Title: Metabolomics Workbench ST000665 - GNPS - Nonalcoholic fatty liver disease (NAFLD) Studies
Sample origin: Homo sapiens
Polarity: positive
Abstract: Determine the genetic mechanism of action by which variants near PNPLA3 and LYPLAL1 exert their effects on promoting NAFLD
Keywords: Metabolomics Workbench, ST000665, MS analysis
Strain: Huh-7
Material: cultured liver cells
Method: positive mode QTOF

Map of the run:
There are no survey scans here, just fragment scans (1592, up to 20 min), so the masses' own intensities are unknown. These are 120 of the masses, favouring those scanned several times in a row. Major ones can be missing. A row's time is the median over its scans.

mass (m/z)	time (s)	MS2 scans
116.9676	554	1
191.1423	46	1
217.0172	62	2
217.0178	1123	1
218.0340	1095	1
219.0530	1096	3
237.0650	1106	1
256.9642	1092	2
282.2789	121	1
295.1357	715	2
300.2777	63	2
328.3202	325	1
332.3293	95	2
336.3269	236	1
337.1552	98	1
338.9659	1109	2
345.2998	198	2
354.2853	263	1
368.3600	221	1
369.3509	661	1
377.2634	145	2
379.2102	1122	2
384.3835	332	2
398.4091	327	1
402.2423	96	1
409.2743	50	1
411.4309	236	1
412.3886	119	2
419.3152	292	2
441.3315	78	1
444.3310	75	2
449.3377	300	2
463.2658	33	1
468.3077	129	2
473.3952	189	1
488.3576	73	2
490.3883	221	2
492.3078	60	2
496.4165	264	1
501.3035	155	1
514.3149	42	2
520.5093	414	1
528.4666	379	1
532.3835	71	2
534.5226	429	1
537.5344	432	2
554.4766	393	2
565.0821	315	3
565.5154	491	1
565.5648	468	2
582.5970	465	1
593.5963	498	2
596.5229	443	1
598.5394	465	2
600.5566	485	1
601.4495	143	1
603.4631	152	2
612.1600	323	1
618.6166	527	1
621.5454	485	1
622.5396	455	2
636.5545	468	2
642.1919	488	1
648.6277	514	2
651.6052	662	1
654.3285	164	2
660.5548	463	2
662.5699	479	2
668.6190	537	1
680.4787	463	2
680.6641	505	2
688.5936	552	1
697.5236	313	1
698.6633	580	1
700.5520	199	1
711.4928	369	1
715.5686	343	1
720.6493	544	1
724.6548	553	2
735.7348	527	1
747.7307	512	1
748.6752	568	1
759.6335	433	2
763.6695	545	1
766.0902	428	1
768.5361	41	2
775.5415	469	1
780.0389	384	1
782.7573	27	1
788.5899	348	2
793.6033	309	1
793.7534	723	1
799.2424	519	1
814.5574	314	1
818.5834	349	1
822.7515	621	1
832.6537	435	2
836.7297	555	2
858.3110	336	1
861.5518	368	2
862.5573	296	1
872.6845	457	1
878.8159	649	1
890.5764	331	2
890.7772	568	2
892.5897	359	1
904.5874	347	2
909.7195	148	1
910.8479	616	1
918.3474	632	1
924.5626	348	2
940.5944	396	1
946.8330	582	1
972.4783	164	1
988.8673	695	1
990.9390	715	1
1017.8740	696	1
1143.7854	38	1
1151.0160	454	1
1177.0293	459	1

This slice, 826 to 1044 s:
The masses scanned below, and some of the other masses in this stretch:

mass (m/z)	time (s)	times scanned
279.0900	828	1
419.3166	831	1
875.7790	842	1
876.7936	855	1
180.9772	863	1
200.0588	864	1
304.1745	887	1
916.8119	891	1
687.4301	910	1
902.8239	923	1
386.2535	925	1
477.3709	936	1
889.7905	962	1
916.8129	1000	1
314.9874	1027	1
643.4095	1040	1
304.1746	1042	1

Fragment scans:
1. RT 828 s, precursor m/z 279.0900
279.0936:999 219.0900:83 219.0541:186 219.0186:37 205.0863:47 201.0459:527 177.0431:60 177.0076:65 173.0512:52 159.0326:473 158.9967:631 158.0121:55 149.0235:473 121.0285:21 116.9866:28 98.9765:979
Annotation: Likely metal adduct ion. Confidence 0.56.

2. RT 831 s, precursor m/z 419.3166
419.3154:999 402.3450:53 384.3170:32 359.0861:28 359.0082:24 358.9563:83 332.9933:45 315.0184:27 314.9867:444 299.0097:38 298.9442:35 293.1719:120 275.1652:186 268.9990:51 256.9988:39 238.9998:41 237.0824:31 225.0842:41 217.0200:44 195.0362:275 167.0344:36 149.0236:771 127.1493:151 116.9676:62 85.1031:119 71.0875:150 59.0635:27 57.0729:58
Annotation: Best ion formula, uncertain: C26H43O4+. A better scan would help confirm this.

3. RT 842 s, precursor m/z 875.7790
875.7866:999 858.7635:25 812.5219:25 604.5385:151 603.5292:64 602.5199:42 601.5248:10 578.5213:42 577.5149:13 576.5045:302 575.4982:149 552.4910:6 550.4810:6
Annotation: Formula: undetermined. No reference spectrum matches. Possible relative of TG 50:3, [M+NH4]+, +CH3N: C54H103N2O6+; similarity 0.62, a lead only.

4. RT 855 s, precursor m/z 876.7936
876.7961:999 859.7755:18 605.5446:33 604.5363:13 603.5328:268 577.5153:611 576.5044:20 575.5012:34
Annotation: Best ion formula, uncertain: C55H104NO6+. What was isolated is the M+2 isotope of that ion.

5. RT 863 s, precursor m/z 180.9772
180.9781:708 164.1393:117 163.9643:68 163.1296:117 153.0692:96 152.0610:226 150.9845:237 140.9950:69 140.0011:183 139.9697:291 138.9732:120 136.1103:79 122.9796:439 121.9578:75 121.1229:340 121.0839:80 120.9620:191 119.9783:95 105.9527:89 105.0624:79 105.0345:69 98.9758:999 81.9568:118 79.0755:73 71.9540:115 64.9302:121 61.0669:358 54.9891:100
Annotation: Formula: undetermined. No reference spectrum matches.

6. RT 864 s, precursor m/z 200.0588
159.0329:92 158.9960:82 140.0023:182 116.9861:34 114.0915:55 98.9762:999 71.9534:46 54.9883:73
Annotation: Likely calcium adduct ion: CaC7H14NO3+. Confidence 0.58.

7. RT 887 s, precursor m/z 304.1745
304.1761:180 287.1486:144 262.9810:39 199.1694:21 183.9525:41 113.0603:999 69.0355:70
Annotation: Tentatively C=C(C)C(=O)OCCOCCOCCOC(=O)C(=C)C or a related isomer (C14H22O6, [M+NH4]+). Confidence 0.52. Likely class: Carboxylic acids and derivatives.
Annotated peaks:
113.0603 = C6H9O2+
287.1486 = C14H23O6+
304.1761 = C14H26NO6+ (precursor)
Structure candidates for C14H22O6 [M+NH4]+, most likely first:
C=C(C)C(=O)OCCOCCOCCOC(=O)C(=C)C: 0.47
other: 0.53

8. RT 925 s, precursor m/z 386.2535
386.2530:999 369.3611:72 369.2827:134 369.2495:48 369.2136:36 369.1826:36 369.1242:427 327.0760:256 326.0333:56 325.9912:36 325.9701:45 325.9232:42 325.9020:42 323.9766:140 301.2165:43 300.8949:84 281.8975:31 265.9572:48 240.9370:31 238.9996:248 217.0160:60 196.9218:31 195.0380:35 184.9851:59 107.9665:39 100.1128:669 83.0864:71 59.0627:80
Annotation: Low-mass fragments fit 100.1128 C6H14N+, 83.0864 C6H11+. Formula: undetermined. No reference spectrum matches.

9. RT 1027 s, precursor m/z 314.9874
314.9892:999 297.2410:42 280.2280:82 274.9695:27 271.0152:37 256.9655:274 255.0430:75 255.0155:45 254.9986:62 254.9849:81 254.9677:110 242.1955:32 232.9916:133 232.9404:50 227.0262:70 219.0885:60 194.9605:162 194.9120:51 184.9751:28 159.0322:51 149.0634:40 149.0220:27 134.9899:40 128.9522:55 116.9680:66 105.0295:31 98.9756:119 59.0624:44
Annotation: Likely metal adduct ion. Confidence 0.58.

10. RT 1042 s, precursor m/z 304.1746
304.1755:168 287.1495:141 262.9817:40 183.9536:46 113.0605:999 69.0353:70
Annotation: Tentatively C=C(C)C(=O)OCCOCCOCCOC(=O)C(=C)C or a related isomer (C14H22O6, [M+NH4]+). Confidence 0.52.
Annotated peaks:
113.0605 = C6H9O2+
287.1495 = C14H23O6+
304.1755 = C14H26NO6+ (precursor)
Structure candidates for C14H22O6 [M+NH4]+, most likely first:
C=C(C)C(=O)OCCOCCOCCOC(=O)C(=C)C: 0.47
other: 0.53

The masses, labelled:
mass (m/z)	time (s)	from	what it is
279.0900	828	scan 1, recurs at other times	probably a metal adduct ion (perhaps background, or a peak's tail)
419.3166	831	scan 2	tentatively C26H43O4+
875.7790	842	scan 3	unassigned
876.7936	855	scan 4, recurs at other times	perhaps an isotope peak of C55H104NO6+ (perhaps background, or a peak's tail)
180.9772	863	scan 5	unassigned
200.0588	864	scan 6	probably a calcium adduct ion
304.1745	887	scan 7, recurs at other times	tentatively C=C(C)C(=O)OCCOCCOCCOC(=O)C(=C)C or an isomer, C14H22O6 [M+NH4]+, usually a lab contaminant (perhaps background, or a peak's tail)
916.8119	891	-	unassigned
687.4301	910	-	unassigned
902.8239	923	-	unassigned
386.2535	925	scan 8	unassigned
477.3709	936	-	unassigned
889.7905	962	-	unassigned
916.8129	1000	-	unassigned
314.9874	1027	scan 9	probably a metal adduct ion
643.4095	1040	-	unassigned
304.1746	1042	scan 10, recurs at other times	tentatively C=C(C)C(=O)OCCOCCOCCOC(=O)C(=C)C or an isomer, C14H22O6 [M+NH4]+, usually a lab contaminant (perhaps background, or a peak's tail)